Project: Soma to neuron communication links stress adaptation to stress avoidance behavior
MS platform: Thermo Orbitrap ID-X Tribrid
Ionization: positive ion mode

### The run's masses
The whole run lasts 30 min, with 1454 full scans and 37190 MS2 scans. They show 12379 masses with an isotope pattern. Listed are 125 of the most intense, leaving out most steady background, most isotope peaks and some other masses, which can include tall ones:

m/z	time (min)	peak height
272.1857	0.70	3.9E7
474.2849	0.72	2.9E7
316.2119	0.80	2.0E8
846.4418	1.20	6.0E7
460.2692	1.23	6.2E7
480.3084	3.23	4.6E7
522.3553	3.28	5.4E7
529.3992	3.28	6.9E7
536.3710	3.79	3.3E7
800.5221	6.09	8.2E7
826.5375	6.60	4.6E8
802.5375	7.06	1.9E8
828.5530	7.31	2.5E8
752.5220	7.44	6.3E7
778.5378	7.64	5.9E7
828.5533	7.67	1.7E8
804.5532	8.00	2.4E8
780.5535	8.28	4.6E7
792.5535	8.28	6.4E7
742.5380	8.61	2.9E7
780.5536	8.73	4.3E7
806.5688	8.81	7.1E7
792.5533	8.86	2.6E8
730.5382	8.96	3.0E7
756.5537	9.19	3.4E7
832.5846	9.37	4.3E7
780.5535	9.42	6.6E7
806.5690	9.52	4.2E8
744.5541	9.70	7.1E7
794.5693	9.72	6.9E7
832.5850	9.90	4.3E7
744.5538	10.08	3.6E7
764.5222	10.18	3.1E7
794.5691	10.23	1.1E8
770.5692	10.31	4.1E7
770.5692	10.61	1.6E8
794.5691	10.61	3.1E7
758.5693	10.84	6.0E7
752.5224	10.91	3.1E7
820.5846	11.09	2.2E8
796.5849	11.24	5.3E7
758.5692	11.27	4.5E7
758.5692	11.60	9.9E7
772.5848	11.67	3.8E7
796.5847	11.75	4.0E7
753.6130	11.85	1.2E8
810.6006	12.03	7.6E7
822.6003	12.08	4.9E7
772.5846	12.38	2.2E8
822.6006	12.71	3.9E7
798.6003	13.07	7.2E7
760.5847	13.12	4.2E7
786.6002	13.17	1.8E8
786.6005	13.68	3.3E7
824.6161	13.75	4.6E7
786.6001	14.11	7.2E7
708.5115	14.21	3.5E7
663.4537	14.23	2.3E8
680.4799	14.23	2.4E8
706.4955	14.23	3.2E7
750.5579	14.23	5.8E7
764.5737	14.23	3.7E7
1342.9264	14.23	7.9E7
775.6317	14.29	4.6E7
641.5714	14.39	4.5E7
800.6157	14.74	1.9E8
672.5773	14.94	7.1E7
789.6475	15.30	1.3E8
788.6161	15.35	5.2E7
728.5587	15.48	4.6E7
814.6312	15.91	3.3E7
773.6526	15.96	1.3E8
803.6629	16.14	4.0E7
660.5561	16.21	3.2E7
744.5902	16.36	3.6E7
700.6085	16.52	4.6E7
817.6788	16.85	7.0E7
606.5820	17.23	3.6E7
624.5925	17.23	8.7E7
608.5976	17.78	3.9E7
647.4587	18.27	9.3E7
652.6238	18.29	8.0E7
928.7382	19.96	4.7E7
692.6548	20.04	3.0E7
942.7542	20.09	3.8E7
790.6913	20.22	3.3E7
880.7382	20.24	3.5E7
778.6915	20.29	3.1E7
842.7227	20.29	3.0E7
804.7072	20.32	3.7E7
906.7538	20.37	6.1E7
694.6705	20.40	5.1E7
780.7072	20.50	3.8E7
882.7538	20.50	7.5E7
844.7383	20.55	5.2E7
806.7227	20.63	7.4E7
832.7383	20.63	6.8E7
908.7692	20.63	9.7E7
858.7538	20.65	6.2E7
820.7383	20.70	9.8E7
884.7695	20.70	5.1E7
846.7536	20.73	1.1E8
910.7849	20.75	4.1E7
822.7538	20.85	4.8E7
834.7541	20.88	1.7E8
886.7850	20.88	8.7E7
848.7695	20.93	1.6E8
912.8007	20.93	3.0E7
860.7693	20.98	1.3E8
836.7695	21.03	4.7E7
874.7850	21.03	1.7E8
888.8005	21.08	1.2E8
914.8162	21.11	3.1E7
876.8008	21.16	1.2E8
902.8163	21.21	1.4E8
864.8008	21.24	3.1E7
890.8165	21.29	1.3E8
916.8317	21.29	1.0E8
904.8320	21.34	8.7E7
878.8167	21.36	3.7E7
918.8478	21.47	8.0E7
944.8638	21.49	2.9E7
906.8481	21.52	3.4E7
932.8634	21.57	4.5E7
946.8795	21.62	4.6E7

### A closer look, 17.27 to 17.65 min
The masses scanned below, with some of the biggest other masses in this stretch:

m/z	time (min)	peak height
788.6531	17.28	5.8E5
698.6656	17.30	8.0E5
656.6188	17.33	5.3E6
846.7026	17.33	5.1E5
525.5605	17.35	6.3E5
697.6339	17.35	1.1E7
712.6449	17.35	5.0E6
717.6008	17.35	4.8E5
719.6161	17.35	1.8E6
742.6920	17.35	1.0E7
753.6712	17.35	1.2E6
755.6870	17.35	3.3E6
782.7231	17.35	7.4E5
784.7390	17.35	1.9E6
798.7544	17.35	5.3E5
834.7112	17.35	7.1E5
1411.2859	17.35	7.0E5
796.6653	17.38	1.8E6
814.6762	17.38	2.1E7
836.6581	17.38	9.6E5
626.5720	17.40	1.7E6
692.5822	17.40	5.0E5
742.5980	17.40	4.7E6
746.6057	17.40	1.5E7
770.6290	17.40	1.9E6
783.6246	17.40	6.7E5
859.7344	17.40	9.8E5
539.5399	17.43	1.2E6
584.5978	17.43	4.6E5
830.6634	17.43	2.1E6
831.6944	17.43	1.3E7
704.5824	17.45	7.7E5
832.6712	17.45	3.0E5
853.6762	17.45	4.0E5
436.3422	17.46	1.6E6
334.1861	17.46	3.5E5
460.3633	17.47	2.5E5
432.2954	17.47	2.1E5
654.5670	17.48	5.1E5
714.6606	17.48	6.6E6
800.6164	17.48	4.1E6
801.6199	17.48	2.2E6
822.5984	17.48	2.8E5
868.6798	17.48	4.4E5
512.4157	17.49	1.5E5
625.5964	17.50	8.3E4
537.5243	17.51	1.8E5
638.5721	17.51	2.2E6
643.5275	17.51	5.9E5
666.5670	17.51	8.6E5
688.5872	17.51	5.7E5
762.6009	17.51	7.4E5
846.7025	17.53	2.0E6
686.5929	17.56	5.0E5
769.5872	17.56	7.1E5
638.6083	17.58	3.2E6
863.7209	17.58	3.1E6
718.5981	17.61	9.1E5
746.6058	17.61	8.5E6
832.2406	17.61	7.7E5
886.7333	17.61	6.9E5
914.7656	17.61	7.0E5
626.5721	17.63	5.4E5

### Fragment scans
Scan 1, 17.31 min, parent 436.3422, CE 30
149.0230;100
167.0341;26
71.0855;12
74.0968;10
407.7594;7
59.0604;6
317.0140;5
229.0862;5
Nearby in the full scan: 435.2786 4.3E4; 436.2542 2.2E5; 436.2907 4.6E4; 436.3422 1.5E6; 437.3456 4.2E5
Ion C26H46NO4+, likely [M+NH4]+ of C26H42O4; structure open.
Peaks: 71.0855 = C5H11+ | 149.0230 = C8H5O3+ | 167.0341 = C8H7O4+

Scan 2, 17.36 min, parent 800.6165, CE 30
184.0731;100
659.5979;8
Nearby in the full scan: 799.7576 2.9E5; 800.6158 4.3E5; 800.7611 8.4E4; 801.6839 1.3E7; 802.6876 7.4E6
The ion is C45H87NO8P+. Class: Glycerophospholipids.
Peaks: 184.0731 = C5H15NO4P+ | 659.5979 = C43H79O4+

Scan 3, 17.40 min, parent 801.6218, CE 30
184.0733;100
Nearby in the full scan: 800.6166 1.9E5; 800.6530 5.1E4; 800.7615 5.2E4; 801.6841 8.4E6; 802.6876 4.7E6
Best ion formula, uncertain: C45H87NO8P+. The spectrum may be mixed.

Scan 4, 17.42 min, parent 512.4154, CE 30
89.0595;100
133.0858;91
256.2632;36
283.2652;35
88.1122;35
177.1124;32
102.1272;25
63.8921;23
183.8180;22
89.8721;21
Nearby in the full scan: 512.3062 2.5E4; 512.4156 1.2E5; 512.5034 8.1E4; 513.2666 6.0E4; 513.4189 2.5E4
Best ion formula, uncertain: C26H58NO8+.
Peaks: 89.0595 = C4H9O2+ | 133.0858 = C6H13O3+ | 177.1124 = C8H17O4+ | 256.2632 = C16H34NO+

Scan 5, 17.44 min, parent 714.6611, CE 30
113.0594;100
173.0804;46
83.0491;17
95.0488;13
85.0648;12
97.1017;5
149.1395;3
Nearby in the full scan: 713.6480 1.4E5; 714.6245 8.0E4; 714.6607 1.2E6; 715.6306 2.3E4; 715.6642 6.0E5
Formula only (level 4): C43H84O6, [M+NH4]+.
Peaks: 83.0491 = C5H7O+ | 85.0648 = C5H9O+ | 95.0488 = C6H7O+ | 97.1017 = C7H13+ | 113.0594 = C6H9O2+ | 173.0804 = C8H13O4+

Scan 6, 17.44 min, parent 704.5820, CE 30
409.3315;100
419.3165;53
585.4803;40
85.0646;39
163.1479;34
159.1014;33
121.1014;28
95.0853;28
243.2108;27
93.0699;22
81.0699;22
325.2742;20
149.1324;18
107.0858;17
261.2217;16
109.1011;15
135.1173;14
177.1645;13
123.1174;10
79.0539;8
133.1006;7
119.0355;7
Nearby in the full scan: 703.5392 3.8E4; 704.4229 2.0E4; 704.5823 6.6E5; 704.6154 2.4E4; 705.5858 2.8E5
Best ion formula, uncertain: C43H78NO6+.
Peaks: 79.0539 = C6H7+ | 81.0699 = C6H9+ | 85.0646 = C5H9O+ | 93.0699 = C7H9+ | 95.0853 = C7H11+ | 107.0858 = C8H11+ | 109.1011 = C8H13+ | 121.1014 = C9H13+ | 123.1174 = C9H15+ | 133.1006 = C10H13+ | 135.1173 = C10H15+ | 149.1324 = C11H17+ | 159.1014 = C8H15O3+ | 163.1479 = C12H19+ | 243.2108 = C18H27+ | 261.2217 = C18H29O+ | 409.3315 = C25H45O4+

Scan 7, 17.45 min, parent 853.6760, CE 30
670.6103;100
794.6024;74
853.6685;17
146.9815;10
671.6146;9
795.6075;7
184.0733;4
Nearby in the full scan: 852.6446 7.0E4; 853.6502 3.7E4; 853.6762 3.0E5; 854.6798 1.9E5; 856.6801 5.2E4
[M+Na]+ of SM 42:1;O3, C47H95N2O7P.
Peaks: 146.9815 = C2H5NaO4P+ | 794.6024 = C44H86NNaO7P+ loss of C3H9N | 853.6685 = C47H95N2NaO7P+ (precursor)

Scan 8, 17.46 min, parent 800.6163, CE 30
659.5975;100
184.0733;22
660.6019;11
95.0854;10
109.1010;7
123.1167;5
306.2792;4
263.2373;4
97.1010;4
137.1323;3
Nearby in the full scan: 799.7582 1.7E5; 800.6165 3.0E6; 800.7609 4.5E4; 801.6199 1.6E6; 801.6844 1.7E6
The ion is C45H87NO8P+. Class: Glycerophospholipids.
Peaks: 95.0854 = C7H11+ | 109.1010 = C8H13+ | 123.1167 = C9H15+ | 184.0733 = C5H15NO4P+ | 263.2373 = C18H31O+ | 306.2792 = C20H36NO+ | 659.5975 = C43H79O4+

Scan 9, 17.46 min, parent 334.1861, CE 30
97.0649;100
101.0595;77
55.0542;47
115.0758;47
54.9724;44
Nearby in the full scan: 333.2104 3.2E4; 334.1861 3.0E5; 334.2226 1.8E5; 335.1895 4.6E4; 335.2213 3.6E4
Best ion formula, uncertain: C15H28NO7+. This scan alone may not settle the call.
Peaks: 55.0542 = C4H7+ | 97.0649 = C6H9O+ | 101.0595 = C5H9O2+ | 115.0758 = C6H11O2+

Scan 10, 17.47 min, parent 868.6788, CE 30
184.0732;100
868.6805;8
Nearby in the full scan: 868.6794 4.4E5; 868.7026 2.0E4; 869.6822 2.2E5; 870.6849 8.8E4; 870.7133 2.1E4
Lipid: PC 42:3 (C50H94NO8P, [M+H]+). Only the total of carbons and double bonds is known.
Peaks: 184.0732 = C5H15NO4P+ | 868.6805 = C50H95NO8P+ (precursor)

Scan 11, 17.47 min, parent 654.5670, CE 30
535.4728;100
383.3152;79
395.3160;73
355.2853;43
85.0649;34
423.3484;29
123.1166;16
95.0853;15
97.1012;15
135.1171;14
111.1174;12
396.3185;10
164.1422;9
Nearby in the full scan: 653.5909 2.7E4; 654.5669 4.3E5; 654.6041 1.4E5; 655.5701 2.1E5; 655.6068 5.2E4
The ion is C39H76NO6+.
Peaks: 85.0649 = C5H9O+ | 95.0853 = C7H11+ | 97.1012 = C7H13+ | 111.1174 = C8H15+ | 123.1166 = C9H15+ | 135.1171 = C10H15+ | 164.1422 = C11H18N+ | 383.3152 = C23H43O4+ | 395.3160 = C24H43O4+ | 535.4728 = C37H61NO+•

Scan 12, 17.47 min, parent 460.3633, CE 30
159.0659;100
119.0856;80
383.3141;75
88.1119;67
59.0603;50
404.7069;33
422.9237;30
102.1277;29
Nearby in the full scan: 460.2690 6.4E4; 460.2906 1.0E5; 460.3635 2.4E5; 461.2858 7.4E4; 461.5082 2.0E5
The ion is C25H50NO6+. The spectrum may be mixed.
Peaks: 119.0856 = C9H11+ | 383.3141 = C23H43O4+ loss of C2H7NO2

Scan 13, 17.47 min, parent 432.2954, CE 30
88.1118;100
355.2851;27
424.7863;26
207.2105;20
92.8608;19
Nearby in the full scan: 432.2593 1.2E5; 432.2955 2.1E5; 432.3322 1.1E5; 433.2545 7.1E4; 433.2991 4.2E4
Best ion formula, uncertain: C22H42NO7+. This scan alone may not settle the call. The spectrum may be mixed.
Peaks: 88.1118 = C5H14N+ | 207.2105 = C15H27+

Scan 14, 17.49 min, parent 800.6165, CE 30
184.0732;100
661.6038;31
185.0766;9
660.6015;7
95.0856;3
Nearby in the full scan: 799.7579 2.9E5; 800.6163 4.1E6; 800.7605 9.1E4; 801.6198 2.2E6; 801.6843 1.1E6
The ion is C45H87NO8P+.
Peaks: 184.0732 = C5H15NO4P+

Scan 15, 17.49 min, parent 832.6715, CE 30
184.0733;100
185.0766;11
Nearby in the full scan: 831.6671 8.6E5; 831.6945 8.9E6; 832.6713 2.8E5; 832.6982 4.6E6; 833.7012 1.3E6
Tentatively the lipid PC 39:1 (C47H92NO8P, [M+H]+). What was isolated is the M+2 isotope of that ion. The spectrum may be mixed.

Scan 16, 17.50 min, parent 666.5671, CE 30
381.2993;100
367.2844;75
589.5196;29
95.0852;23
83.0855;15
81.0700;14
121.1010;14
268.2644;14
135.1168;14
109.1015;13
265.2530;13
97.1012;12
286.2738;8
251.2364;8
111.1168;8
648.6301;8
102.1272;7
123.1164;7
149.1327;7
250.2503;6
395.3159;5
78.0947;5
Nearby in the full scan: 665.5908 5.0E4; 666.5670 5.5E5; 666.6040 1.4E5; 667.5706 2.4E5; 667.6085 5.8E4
Ion C40H76NO6+, likely [M+NH4]+ of C40H72O6; structure open. Class: Glycerolipids.
Peaks: 81.0700 = C6H9+ | 83.0855 = C6H11+ | 95.0852 = C7H11+ | 97.1012 = C7H13+ | 109.1015 = C8H13+ | 111.1168 = C8H15+ | 121.1010 = C9H13+ | 123.1164 = C9H15+ | 135.1168 = C10H15+ | 149.1327 = C11H17+ | 251.2364 = C17H31O+ | 265.2530 = C18H33O+ | 286.2738 = C17H36NO2+ | 367.2844 = C22H39O4+ | 381.2993 = C23H41O4+ | 395.3159 = C24H43O4+ | 589.5196 = C38H69O4+ loss of C2H7NO2

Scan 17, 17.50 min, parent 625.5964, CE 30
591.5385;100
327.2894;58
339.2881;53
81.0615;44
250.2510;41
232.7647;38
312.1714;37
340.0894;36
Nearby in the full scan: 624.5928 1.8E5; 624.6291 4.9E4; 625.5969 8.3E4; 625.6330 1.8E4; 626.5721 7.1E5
Best ion formula, uncertain: C39H78NO4+. What was isolated is the M+1 isotope of that ion.

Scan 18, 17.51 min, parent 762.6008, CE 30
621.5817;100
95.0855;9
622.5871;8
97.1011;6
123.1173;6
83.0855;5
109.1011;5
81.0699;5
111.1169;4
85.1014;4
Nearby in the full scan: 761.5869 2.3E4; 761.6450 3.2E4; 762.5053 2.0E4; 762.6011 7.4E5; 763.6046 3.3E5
Lipid: PE 37:0 (C42H84NO8P, [M+H]+).
Peaks: 81.0699 = C6H9+ | 83.0855 = C6H11+ | 85.1014 = C6H13+ | 95.0855 = C7H11+ | 97.1011 = C7H13+ | 109.1011 = C8H13+ | 111.1169 = C8H15+ | 123.1173 = C9H15+ | 621.5817 = C40H77O4+

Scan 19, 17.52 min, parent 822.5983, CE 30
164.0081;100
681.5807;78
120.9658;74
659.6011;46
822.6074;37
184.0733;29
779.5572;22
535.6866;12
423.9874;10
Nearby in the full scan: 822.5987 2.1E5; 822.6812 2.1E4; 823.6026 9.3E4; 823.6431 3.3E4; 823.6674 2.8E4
The ion is C45H86NNaO8P+.
Peaks: 164.0081 = C2H8NNaO4P+

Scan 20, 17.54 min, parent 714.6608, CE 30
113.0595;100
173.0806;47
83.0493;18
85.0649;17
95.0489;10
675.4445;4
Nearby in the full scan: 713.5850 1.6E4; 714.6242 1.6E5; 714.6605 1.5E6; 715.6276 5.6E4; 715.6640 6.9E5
Formula C43H84O6 ([M+NH4]+), rings plus double bonds: 2. No structure assigned.
Peaks: 83.0493 = C5H7O+ | 85.0649 = C5H9O+ | 95.0489 = C6H7O+ | 113.0595 = C6H9O2+ | 173.0806 = C8H13O4+

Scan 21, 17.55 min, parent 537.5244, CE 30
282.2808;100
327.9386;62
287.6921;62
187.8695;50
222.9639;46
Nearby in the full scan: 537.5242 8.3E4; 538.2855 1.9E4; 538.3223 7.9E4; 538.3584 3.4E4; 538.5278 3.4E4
Reads as inorganic or metal-containing ion. The spectrum may be mixed.

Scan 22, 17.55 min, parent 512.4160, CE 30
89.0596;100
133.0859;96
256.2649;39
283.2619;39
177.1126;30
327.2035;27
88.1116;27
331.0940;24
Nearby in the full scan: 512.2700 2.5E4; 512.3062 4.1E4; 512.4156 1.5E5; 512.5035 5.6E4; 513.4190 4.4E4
The ion is C26H58NO8+.
Peaks: 89.0596 = C4H9O2+ | 133.0859 = C6H13O3+ | 177.1126 = C8H17O4+

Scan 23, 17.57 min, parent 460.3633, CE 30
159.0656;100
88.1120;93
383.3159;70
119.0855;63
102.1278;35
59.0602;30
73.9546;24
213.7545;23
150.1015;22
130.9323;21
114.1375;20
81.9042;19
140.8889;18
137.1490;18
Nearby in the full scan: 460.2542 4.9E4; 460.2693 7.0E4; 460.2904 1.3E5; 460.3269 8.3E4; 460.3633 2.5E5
The ion is C25H50NO6+.
Peaks: 119.0855 = C9H11+ | 159.0656 = C7H11O4+ | 383.3159 = C23H43O4+ loss of C2H7NO2

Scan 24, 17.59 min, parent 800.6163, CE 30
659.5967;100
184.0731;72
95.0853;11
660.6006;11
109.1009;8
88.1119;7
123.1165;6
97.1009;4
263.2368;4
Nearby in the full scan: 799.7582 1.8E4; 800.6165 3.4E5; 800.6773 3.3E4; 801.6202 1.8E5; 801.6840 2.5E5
The ion is C45H87NO8P+. Class: Glycerophospholipids.
Peaks: 88.1119 = C5H14N+ | 95.0853 = C7H11+ | 97.1009 = C7H13+ | 109.1009 = C8H13+ | 123.1165 = C9H15+ | 184.0731 = C5H15NO4P+ | 659.5967 = C43H79O4+

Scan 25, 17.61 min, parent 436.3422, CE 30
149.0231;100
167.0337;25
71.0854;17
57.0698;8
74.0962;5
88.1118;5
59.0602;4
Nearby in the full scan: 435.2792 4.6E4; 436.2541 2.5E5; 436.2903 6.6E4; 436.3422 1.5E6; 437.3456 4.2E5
Ion C26H46NO4+, likely [M+NH4]+ of C26H42O4; structure open.
Peaks: 57.0698 = C4H9+ | 71.0854 = C5H11+ | 149.0231 = C8H5O3+ | 167.0337 = C8H7O4+

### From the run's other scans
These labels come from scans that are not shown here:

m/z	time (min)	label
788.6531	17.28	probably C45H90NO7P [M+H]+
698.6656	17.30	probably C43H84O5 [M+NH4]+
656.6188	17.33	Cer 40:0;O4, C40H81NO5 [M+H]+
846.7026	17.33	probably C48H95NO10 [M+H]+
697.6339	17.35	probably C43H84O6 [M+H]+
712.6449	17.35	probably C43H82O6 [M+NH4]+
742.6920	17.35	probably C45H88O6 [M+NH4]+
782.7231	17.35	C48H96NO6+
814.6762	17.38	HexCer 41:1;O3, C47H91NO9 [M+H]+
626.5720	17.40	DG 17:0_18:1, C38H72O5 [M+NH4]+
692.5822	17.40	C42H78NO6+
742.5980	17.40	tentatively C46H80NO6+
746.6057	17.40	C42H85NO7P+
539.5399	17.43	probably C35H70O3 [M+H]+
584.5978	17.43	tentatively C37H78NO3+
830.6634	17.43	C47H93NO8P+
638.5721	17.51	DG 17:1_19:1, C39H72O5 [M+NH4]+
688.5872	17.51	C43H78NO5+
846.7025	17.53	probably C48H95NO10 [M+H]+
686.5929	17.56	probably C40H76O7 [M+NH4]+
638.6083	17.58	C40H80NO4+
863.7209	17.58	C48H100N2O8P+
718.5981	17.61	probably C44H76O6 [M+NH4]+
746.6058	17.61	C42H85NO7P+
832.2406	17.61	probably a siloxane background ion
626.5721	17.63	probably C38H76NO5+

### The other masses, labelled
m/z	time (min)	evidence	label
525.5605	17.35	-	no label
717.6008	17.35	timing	probably [M+Na]+ of the molecule that gives 712.6449 (C43H82O6)
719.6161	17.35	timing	probably [M+Na]+ of the molecule that gives 697.6339 (C43H84O6)
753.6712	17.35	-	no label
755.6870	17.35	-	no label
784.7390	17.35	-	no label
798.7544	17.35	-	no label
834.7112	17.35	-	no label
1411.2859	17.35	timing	probably [2M+NH4]+ of the molecule that gives 697.6339 (C43H84O6)
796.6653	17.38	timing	probably [M+H-H2O]+ of the molecule that gives 814.6762 (HexCer 41:1;O3)
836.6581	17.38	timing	probably [M+Na]+ of the molecule that gives 814.6762 (HexCer 41:1;O3)
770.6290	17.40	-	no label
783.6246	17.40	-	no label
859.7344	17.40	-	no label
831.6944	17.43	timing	probably [M+H]+ of the molecule that gives 853.6762 (SM 42:1;O3)
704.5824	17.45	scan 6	tentatively C43H78NO6+
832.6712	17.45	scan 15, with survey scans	probably an isotope peak of 830.6634
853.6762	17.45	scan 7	SM 42:1;O3, C47H95N2O7P [M+Na]+
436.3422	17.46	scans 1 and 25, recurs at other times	probably C26H42O4 [M+NH4]+ (perhaps background, or a peak's tail)
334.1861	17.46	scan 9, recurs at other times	tentatively C15H28NO7+ (perhaps background, or a peak's tail)
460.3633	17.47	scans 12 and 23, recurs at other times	C25H50NO6+ (the spectrum may be mixed) (perhaps background, or a peak's tail)
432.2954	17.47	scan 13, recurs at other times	tentatively C22H42NO7+ (the spectrum may be mixed) (perhaps background, or a peak's tail)
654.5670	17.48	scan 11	C39H76NO6+
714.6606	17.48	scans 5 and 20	probably C43H84O6 [M+NH4]+
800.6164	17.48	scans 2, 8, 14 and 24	C45H87NO8P+
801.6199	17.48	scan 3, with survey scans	probably an isotope peak of 800.6164
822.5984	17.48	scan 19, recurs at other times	C45H86NNaO8P+ (perhaps background, or a peak's tail)
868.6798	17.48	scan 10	PC 42:3, C50H94NO8P [M+H]+
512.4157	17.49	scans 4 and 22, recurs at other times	tentatively C26H58NO8+ (perhaps background, or a peak's tail)
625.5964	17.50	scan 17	perhaps an isotope peak of C39H78NO4+
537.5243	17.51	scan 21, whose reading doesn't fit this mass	no label
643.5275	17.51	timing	probably [M+Na]+ of the molecule that gives 638.5721 (DG 17:1_19:1)
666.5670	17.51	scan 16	probably C40H72O6 [M+NH4]+
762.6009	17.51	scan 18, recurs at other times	PE 37:0, C42H84NO8P [M+H]+ (perhaps background, or a peak's tail)
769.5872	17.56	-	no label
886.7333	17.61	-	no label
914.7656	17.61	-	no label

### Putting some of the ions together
- At 17.35 min, 3 masses probably come from one molecule, C43H84O6: 697.6339 [M+H]+, 719.6161 [M+Na]+ and 1411.2859 [2M+NH4]+.
- At 17.35 min, 2 masses probably come from one molecule, C43H82O6: 712.6449 [M+NH4]+ and 717.6008 [M+Na]+.
- At 17.38 min, 3 masses probably come from one molecule, HexCer 41:1;O3 (C47H91NO9): 814.6762 [M+H]+, 836.6581 [M+Na]+ and 796.6653 [M+H-H2O]+.
- At 17.45 min, 2 masses probably come from one molecule, SM 42:1;O3 (C47H95N2O7P): 853.6762 [M+Na]+ and 831.6944 [M+H]+.
- At 17.51 min, 2 masses probably come from one molecule, DG 17:1_19:1 (C39H72O5): 638.5721 [M+NH4]+ and 643.5275 [M+Na]+.